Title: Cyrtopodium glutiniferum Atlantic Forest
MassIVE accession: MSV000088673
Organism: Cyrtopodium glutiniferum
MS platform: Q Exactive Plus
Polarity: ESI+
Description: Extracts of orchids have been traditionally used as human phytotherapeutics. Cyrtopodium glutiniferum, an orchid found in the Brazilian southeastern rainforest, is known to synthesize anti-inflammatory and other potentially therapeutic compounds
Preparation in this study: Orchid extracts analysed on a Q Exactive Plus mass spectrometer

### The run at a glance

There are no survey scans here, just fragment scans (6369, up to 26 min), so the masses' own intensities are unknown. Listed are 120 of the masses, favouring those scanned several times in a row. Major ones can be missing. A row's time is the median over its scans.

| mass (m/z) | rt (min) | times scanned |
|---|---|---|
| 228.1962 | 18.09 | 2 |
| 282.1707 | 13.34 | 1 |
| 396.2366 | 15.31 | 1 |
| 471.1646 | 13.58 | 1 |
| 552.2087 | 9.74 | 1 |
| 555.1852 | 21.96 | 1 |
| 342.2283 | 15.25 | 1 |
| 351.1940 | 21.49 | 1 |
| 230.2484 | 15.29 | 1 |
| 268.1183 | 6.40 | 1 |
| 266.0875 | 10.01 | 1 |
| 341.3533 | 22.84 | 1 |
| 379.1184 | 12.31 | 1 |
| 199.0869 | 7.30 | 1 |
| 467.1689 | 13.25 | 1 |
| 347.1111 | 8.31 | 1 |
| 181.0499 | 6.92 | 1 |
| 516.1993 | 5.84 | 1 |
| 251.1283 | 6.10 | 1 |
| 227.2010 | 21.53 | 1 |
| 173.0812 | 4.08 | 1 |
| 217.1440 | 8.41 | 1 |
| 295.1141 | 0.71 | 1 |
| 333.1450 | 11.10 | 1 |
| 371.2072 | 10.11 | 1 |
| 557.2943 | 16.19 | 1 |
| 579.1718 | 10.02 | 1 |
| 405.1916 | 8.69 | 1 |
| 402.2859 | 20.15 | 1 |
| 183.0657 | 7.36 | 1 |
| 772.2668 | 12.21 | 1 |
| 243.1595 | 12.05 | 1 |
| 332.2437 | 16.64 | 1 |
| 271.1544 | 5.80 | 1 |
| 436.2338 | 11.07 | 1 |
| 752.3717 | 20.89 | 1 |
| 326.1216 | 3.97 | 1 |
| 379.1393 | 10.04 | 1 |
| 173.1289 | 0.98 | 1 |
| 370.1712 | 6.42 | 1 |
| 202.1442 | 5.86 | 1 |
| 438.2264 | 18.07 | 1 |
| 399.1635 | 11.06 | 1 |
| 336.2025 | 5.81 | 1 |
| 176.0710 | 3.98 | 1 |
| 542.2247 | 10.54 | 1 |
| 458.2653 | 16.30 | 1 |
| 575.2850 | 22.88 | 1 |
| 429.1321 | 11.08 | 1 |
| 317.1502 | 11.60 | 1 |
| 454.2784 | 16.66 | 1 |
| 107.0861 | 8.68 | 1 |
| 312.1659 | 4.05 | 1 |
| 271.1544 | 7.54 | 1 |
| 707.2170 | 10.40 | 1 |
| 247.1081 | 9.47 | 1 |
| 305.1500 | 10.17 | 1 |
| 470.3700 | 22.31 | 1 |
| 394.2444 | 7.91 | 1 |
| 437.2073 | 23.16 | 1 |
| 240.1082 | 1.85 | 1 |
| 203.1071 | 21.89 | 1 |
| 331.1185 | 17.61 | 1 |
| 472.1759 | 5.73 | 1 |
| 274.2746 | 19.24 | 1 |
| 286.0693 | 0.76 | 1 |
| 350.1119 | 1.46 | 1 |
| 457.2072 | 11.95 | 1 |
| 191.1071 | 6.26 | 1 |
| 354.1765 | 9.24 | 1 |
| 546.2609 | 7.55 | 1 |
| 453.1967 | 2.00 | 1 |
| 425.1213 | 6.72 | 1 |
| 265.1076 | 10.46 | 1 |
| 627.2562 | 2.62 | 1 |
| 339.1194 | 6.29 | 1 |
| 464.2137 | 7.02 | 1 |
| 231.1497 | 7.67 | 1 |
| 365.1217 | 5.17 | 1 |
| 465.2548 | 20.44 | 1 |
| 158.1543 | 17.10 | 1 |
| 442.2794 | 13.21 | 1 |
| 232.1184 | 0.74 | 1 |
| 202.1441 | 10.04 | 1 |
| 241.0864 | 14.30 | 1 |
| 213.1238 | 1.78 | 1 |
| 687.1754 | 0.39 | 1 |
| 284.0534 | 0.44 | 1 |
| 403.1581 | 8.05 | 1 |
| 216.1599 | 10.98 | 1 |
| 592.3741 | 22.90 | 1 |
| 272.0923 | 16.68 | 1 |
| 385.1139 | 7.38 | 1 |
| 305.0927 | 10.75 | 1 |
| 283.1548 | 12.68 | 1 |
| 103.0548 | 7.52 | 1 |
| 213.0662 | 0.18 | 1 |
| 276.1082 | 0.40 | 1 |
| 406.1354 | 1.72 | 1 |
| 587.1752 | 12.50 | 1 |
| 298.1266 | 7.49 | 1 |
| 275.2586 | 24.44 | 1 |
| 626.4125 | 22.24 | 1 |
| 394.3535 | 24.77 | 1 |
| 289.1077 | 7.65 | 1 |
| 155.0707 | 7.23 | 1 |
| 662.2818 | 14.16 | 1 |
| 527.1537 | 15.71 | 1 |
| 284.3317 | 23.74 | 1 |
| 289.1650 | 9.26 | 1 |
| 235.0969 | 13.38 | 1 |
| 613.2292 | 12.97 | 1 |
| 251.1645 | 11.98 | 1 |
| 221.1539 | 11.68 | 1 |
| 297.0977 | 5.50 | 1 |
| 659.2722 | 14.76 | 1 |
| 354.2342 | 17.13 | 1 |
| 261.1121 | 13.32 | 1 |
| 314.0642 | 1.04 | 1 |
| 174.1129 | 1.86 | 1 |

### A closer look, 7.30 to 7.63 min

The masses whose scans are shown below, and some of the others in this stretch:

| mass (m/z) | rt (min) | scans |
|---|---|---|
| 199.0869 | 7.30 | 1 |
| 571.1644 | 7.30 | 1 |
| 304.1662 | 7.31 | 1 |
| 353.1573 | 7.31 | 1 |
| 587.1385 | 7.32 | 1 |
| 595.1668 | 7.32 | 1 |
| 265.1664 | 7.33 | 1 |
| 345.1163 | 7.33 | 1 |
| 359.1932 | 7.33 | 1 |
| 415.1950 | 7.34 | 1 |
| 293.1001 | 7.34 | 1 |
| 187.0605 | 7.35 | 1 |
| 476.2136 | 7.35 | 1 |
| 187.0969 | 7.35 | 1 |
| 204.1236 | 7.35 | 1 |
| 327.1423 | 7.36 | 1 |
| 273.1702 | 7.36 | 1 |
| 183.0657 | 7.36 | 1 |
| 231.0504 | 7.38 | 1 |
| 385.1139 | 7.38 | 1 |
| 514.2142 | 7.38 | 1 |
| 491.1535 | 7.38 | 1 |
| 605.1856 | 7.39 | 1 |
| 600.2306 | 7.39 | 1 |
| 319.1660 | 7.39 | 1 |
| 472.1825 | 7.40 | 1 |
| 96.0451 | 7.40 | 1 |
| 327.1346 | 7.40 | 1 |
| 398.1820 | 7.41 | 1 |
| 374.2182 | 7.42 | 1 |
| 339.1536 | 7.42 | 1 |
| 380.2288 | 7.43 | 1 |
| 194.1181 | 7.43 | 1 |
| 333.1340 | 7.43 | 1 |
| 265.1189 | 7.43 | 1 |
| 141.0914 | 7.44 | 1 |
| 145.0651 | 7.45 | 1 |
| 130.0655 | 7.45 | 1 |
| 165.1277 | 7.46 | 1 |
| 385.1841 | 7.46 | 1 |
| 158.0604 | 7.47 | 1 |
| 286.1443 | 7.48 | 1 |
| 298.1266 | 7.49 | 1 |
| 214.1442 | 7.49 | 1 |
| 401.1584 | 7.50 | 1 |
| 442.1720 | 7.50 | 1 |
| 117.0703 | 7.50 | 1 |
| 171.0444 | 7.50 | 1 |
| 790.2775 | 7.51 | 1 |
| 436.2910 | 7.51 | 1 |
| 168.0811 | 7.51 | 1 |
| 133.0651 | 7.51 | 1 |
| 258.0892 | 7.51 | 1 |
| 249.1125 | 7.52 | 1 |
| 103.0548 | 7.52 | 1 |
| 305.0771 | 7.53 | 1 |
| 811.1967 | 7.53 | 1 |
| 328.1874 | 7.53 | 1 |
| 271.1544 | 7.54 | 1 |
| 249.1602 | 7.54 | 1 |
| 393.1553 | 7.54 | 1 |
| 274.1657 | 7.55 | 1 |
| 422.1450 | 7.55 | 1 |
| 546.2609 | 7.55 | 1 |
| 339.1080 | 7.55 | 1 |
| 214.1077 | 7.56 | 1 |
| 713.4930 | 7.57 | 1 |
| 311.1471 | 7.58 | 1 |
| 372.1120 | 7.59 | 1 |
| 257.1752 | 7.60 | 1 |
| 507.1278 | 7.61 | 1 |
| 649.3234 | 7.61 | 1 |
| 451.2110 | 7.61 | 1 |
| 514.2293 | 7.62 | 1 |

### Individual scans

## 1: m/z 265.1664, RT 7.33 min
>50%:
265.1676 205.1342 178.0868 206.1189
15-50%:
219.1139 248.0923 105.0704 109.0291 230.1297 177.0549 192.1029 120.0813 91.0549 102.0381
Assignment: Precursor loses H2O + NH3 to 230.1297. Ranked ion formulas (unconfirmed): C13H21N4O2+, score 0.89. Top candidate: [M+H]+ of C13H20N4O2. Assuming C13H21N4O2+: assigned ions: 230.1297 C13H16N3O+, 219.1139 C12H15N2O2+, 206.1189 C12H16NO2+, 205.1342 C12H17N2O+, 192.1029 C11H14NO2+, 178.0868 C10H12NO2+, 120.0813 C8H10N+, 109.0291 C6H5O2+, 105.0704 C8H9+, 91.0549 C7H7+.

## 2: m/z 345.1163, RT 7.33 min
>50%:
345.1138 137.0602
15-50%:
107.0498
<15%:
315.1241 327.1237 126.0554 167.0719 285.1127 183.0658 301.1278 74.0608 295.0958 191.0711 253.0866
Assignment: Small ions: 126.0554 C6H8NO2+, 107.0498 C7H7O+, 74.0608 C3H8NO+. Ranked ion formulas (unconfirmed): C19H21O4S+, score 0.33.

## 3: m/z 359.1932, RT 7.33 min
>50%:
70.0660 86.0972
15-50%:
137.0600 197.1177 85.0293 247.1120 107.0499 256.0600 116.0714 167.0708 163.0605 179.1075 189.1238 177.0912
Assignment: Small ions: 116.0714 C5H10NO2+, 107.0499 C7H7O+, 86.0972 C5H12N+, 85.0293 C4H5O2+. Commonly read as 86.0972 (leucine or isoleucine immonium), though other structures fit.

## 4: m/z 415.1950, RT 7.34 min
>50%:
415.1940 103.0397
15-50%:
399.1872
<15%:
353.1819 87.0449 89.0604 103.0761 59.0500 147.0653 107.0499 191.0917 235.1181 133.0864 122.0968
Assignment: Small ions: 107.0499 C7H7O+, 103.0761 C5H11O2+, 103.0397 C4H7O3+, 89.0604 C4H9O2+, 87.0449 C4H7O2+.

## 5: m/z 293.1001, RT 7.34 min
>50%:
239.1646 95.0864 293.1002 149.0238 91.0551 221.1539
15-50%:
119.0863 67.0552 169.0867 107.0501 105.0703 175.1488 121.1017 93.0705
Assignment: Small ions: 121.1017 C9H13+, 119.0863 C9H11+, 107.0501 C7H7O+, 105.0703 C8H9+, 95.0864 C7H11+, 93.0705 C7H9+, 91.0551 C7H7+. Commonly read as 91.0551 (benzyl or tropylium), though other structures fit.

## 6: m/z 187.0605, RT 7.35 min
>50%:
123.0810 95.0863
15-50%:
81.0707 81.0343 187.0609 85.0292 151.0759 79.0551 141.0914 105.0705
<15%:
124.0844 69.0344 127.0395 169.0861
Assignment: The ion is C8H11O5+.

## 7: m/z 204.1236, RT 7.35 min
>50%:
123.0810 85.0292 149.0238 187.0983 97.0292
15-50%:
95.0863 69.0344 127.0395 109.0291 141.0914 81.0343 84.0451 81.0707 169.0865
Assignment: Ion formula probably C9H18NO4+.
Annotated peaks:
- 69.0344: C4H5O+
- 81.0343: C5H5O+
- 81.0707: C6H9+
- 85.0292: C4H5O2+
- 95.0863: C7H11+
- 97.0292: C5H5O2+
- 109.0291: C6H5O2+
- 123.0810: C8H11O+
- 127.0395: C6H7O3+
- 141.0914: C8H13O2+
- 169.0865: C9H13O3+
- 187.0983: C9H15O4+

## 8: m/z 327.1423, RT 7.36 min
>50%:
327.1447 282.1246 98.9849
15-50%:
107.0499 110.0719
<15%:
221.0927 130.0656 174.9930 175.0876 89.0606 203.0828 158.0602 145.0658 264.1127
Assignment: Ion formula probably C14H24NaO7+. This ion alone may not settle the call.

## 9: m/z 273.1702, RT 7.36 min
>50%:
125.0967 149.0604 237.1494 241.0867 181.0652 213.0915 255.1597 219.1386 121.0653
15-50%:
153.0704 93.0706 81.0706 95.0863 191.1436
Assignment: Ion formula probably C14H25O5+.
Annotated peaks:
- 81.0706: C6H9+
- 93.0706: C7H9+
- 95.0863: C7H11+
- 121.0653: C8H9O+
- 125.0967: C8H13O+
- 149.0604: C9H9O2+
- 191.1436: C13H19O+
- 219.1386: C14H19O2+
- 237.1494: C14H21O3+
- 255.1597: C14H23O4+

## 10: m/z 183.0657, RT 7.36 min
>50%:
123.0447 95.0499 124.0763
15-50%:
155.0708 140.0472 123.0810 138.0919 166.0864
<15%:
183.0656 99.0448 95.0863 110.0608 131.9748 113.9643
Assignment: Tentatively Syringaldehyde, COc1cc(C=O)cc(OC)c1O or a related isomer (C9H10O4, [M+H]+).
Annotated peaks:
- 95.0499: C6H7O+
- 95.0863: C7H11+
- 99.0448: C5H7O2+
- 123.0447: C7H7O2+
- 140.0472: C7H8O3+•
- 155.0708: C8H11O3+
- 183.0656: C9H11O4+ precursor
Structure candidates for C9H10O4 [M+H]+, most likely first:
- Syringaldehyde, COc1cc(C=O)cc(OC)c1O, p=21%
- 2-hydroxy-3,4-dimethoxybenzaldehyde, COc1ccc(C=O)c(O)c1OC, p=3%
- other, p=76%

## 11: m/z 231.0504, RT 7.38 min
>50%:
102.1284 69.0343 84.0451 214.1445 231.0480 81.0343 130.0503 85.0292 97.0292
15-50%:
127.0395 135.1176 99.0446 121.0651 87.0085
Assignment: Small ions: 127.0395 C6H7O3+, 99.0446 C5H7O2+, 97.0292 C5H5O2+, 87.0085 C3H3O3+, 85.0292 C4H5O2+, 84.0451 C4H6NO+, 81.0343 C5H5O+, 69.0343 C4H5O+. Commonly read as 84.0451 (glutamate or glutamine fragment), though other structures fit.

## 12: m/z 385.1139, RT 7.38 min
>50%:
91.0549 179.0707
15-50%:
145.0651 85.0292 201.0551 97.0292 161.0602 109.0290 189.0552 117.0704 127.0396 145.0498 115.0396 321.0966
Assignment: Ion formula probably C17H21O10+.
Annotated peaks:
- 85.0292: C4H5O2+
- 91.0549: C7H7+
- 97.0292: C5H5O2+
- 109.0290: C6H5O2+
- 115.0396: C5H7O3+
- 117.0704: C9H9+
- 127.0396: C6H7O3+
- 145.0498: C6H9O4+
- 145.0651: C10H9O+
- 161.0602: C10H9O2+
- 179.0707: C10H11O3+
- 189.0552: C11H9O3+
- 201.0551: C12H9O3+

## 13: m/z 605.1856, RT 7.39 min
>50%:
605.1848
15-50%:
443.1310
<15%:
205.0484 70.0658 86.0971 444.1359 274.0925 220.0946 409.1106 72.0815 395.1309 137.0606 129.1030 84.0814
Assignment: Small ions: 137.0606 C8H9O2+, 129.1030 C6H13N2O+, 86.0971 C5H12N+, 84.0814 C5H10N+, 72.0815 C4H10N+, 70.0658 C4H8N+. Commonly read as 86.0971 (leucine or isoleucine immonium), 70.0658 (proline immonium), though other structures fit.

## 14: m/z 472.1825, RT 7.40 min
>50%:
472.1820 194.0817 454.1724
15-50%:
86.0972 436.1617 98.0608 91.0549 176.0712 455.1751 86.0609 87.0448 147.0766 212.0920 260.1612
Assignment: C21H30NO11+; most likely C21H29NO11 as [M+H]+. No structure assigned.
Annotated peaks:
- 86.0609: C4H8NO+
- 86.0972: C5H12N+
- 87.0448: C4H7O2+
- 91.0549: C7H7+
- 98.0608: C5H8NO+
- 176.0712: C10H10NO2+
- 194.0817: C10H12NO3+
- 212.0920: C10H14NO4+
- 436.1617: C21H26NO9+
- 454.1724: C21H28NO10+
- 472.1820: C21H30NO11+ precursor

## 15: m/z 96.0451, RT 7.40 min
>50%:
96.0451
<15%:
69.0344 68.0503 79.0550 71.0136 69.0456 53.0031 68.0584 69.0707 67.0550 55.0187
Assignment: Precursor loses HCN to 69.0344, CO to 68.0503.

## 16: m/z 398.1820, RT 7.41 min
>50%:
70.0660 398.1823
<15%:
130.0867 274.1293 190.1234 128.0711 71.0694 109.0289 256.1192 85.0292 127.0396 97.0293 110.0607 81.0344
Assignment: Small ions: 130.0867 C6H12NO2+, 128.0711 C6H10NO2+.

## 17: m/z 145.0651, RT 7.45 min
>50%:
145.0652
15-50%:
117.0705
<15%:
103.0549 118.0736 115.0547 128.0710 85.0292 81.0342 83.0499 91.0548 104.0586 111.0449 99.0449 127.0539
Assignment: C10H9O+; most likely C10H8O as [M+H]+. No structure assigned.
Annotated peaks:
- 81.0342: C5H5O+
- 91.0548: C7H7+
- 103.0549: C8H7+
- 115.0547: C9H7+
- 117.0705: C9H9+
- 127.0539: C10H7+
- 145.0652: C10H9O+ precursor
Structure candidates for C10H8O [M+H]+, most likely first:
- O=C1CC2c3ccccc3C12 (in silico), p=8%
- tricyclo[5.2.1.02,6]deca-1,6,8-trien-3-one, O=C1CCC2=C3C=CC(=C12)C3, p=5%
- Naphthalene 1,2-oxide, C1=CC2OC2c2ccccc21, p=5%
- other, p=82%

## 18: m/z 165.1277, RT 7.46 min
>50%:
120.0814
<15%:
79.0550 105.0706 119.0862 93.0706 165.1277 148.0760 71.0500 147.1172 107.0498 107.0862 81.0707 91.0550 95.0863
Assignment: Small ions: 147.1172 C11H15+, 120.0814 C8H10N+, 119.0862 C9H11+, 107.0862 C8H11+, 107.0498 C7H7O+, 105.0706 C8H9+, 95.0863 C7H11+, 93.0706 C7H9+, 91.0550 C7H7+, 81.0707 C6H9+, 79.0550 C6H7+. Commonly read as 120.0814 (phenylalanine immonium), though other structures fit.

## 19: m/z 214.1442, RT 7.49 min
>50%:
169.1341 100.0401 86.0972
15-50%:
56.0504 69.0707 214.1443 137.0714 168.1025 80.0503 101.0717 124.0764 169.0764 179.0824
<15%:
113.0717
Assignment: C11H20NO3+; most likely C11H19NO3 as [M+H]+. No structure assigned.
Annotated peaks:
- 56.0504: C3H6N+
- 69.0707: C5H9+
- 80.0503: C5H6N+
- 86.0972: C5H12N+
- 100.0401: C4H6NO2+
- 124.0764: C7H10NO+
- 168.1025: C9H14NO2+
- 214.1443: C11H20NO3+ precursor

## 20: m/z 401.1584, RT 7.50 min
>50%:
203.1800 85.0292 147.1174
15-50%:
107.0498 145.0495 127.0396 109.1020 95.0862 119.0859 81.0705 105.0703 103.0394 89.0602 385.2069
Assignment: Small ions: 147.1174 C11H15+, 127.0396 C6H7O3+, 119.0859 C9H11+, 109.1020 C8H13+, 107.0498 C7H7O+, 105.0703 C8H9+, 103.0394 C4H7O3+, 95.0862 C7H11+, 89.0602 C4H9O2+, 85.0292 C4H5O2+, 81.0705 C6H9+. Commonly read as 89.0602 (polyethylene glycol unit), though other structures fit.

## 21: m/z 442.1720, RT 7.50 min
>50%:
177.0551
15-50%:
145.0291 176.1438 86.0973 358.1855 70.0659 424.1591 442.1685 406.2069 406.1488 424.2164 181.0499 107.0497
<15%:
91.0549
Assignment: Ion formula probably C20H28NO10+.
Annotated peaks:
- 91.0549: C7H7+
- 107.0497: C7H7O+
- 145.0291: C9H5O2+
- 176.1438: C12H18N+
- 177.0551: C10H9O3+
- 181.0499: C9H9O4+
- 442.1685: C20H28NO10+ precursor

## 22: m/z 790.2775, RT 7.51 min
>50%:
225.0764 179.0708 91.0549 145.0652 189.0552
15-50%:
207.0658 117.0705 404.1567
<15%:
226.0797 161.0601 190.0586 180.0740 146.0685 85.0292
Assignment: Ion formula probably C34H48NO20+. This ion alone may not settle the call.
Annotated peaks:
- 85.0292: C4H5O2+
- 91.0549: C7H7+
- 117.0705: C9H9+
- 145.0652: C10H9O+
- 161.0601: C10H9O2+
- 179.0708: C10H11O3+
- 189.0552: C11H9O3+
- 207.0658: C11H11O4+
- 225.0764: C11H13O5+
- 404.1567: C17H26NO10+

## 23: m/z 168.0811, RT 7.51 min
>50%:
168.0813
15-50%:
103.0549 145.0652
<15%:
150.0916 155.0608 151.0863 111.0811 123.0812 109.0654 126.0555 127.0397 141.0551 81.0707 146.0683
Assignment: Unassigned.

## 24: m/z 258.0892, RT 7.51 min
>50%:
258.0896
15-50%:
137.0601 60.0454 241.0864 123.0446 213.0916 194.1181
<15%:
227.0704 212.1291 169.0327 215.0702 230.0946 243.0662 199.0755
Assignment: Precursor loses CO to 230.0946. Small ions: 123.0446 C7H7O2+.

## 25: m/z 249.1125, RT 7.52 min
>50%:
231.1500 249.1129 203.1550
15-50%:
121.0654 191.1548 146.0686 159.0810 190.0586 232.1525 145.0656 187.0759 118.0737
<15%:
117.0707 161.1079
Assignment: Ion formula probably C14H17O4+.

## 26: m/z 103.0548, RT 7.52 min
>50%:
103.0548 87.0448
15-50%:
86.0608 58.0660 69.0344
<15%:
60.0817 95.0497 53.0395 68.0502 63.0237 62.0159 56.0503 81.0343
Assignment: The ion is C8H7+. May be an in-source fragment. Much of the strong signal is not assigned to this ion.

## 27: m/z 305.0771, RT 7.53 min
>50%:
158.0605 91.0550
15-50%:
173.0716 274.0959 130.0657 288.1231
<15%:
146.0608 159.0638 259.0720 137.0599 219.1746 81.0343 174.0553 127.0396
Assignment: Precursor loses CH2O2 to 259.0720. Ranked ion formulas (unconfirmed): C14H13N2O6+, score 0.86. Top candidate: [M+H]+ of C14H12N2O6. Assuming C14H13N2O6+: fragment formulas: 259.0720 C13H11N2O4+, 174.0553 C10H8NO2+, 173.0716 C10H9N2O+, 158.0605 C10H8NO+, 146.0608 C9H8NO+, 137.0599 C8H9O2+, 130.0657 C9H8N+, 127.0396 C6H7O3+, 91.0550 C7H7+, 81.0343 C5H5O+.

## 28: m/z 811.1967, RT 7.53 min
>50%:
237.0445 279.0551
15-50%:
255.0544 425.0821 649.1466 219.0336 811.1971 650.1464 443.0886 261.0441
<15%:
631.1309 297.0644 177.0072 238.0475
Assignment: Precursor loses C6H10O5 to 649.1466.

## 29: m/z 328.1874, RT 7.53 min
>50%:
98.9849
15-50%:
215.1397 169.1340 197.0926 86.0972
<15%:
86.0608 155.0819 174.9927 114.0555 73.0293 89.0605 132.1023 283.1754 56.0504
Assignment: Ion formula probably C15H26N3O5+. This ion alone may not settle the call.
Annotated peaks:
- 56.0504: C3H6N+
- 73.0293: C3H5O2+
- 86.0608: C4H8NO+
- 86.0972: C5H12N+
- 89.0605: C4H9O2+
- 114.0555: C5H8NO2+
- 132.1023: C6H14NO2+
- 155.0819: C7H11N2O2+
- 169.1340: C9H17N2O+
- 197.0926: C9H13N2O3+
- 215.1397: C10H19N2O3+

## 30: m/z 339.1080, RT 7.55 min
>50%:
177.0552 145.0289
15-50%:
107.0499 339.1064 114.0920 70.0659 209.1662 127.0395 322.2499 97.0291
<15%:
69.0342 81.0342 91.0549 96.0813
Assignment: Precursor loses C6H10O5 to 177.0552. Small ions: 127.0395 C6H7O3+, 114.0920 C6H12NO+, 107.0499 C7H7O+, 97.0291 C5H5O2+, 96.0813 C6H10N+, 91.0549 C7H7+, 81.0342 C5H5O+, 70.0659 C4H8N+, 69.0342 C4H5O+. Commonly read as 70.0659 (proline immonium), though other structures fit.

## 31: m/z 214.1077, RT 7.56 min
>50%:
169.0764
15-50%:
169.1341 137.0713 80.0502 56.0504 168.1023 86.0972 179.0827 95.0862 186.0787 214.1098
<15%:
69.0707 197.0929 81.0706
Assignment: Ion formula probably C10H16NO4+. Much of the strong signal is not assigned to this ion.

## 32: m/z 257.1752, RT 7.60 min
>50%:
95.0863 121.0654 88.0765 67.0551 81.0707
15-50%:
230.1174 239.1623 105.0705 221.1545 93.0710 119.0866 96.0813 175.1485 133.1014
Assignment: Precursor loses 2 H2O to 221.1545. Small ions: 96.0813 C6H10N+, 95.0863 C7H11+, 81.0707 C6H9+.

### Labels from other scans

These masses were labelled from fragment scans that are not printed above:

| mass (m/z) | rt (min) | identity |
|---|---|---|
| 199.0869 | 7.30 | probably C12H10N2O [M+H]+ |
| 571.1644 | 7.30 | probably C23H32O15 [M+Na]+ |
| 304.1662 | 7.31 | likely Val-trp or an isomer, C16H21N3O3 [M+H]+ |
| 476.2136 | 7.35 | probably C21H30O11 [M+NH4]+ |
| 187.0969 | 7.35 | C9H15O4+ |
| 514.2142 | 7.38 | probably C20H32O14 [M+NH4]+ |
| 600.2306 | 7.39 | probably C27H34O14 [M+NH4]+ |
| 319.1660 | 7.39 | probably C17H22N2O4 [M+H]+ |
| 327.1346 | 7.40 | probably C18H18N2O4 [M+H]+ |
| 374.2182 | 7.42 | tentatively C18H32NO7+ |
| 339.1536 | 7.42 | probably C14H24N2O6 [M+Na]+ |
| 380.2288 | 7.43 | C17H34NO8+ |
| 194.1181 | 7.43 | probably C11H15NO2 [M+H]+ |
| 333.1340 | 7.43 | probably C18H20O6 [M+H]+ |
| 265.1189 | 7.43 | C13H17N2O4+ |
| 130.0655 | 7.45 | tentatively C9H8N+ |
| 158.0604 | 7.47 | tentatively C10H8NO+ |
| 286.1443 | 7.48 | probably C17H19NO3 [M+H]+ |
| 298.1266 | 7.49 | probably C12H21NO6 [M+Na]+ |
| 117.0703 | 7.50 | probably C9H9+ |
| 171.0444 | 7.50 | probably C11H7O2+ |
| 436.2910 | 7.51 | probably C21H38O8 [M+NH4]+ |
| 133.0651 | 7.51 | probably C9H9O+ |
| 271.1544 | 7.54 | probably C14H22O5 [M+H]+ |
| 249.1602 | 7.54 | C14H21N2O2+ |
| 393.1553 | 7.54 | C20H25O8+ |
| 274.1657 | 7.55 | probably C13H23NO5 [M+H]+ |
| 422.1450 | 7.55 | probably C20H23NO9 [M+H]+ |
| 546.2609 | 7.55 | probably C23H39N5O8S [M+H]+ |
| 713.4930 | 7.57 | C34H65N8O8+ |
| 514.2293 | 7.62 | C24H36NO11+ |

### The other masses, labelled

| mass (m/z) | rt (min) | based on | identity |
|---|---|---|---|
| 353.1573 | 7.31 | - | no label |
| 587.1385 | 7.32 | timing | probably [M+K]+ of the molecule that gives 571.1644 (C23H32O15) |
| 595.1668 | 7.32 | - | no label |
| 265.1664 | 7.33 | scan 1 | no label |
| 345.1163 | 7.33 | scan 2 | no label |
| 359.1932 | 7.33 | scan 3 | no label |
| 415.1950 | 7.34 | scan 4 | no label |
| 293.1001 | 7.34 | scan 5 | no label |
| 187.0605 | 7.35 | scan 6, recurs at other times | probably C8H11O5+ (perhaps background, or a peak's tail) |
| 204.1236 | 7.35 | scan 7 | tentatively C9H18NO4+ |
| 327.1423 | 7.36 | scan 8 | tentatively C14H24NaO7+ |
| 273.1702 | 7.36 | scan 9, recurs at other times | tentatively C14H25O5+ (perhaps background, or a peak's tail) |
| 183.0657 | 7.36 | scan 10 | tentatively Syringaldehyde or an isomer, C9H10O4 [M+H]+ |
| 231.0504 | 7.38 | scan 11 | no label |
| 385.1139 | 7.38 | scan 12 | tentatively C17H21O10+ |
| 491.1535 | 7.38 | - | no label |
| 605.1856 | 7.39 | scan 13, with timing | probably [M+Na]+ of the molecule that gives 600.2306 (C27H34O14) |
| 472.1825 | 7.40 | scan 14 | probably C21H29NO11 [M+H]+ |
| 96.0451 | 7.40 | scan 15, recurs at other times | no label (perhaps background, or a peak's tail) |
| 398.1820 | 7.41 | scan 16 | no label |
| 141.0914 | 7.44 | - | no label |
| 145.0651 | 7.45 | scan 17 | probably C10H8O [M+H]+ |
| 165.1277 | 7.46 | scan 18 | no label |
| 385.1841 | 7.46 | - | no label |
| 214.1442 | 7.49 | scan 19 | probably C11H19NO3 [M+H]+ |
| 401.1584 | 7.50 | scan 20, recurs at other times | no label (perhaps background, or a peak's tail) |
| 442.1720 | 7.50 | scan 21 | tentatively C20H28NO10+ |
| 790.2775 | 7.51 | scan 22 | tentatively C34H48NO20+ |
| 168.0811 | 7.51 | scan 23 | no label |
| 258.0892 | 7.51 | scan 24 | no label |
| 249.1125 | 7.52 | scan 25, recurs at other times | tentatively C14H17O4+ (perhaps background, or a peak's tail) |
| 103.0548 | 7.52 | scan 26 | probably C8H7+ (the spectrum may be mixed) |
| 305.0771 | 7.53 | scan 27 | no label |
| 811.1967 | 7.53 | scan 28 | no label |
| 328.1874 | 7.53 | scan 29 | tentatively C15H26N3O5+ |
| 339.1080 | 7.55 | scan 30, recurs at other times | no label (perhaps background, or a peak's tail) |
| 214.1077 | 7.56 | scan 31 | tentatively C10H16NO4+ (the spectrum may be mixed) |
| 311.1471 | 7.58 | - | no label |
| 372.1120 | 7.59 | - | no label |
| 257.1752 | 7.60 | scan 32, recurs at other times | no label (perhaps background, or a peak's tail) |
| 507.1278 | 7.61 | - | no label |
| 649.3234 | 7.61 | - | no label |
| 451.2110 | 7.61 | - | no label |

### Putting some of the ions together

- At 7.30 min, 2 masses probably come from one molecule, C23H32O15: 571.1644 [M+Na]+ and 587.1385 [M+K]+.
- At 7.39 min, 2 masses probably come from one molecule, C27H34O14: 600.2306 [M+NH4]+ and 605.1856 [M+Na]+.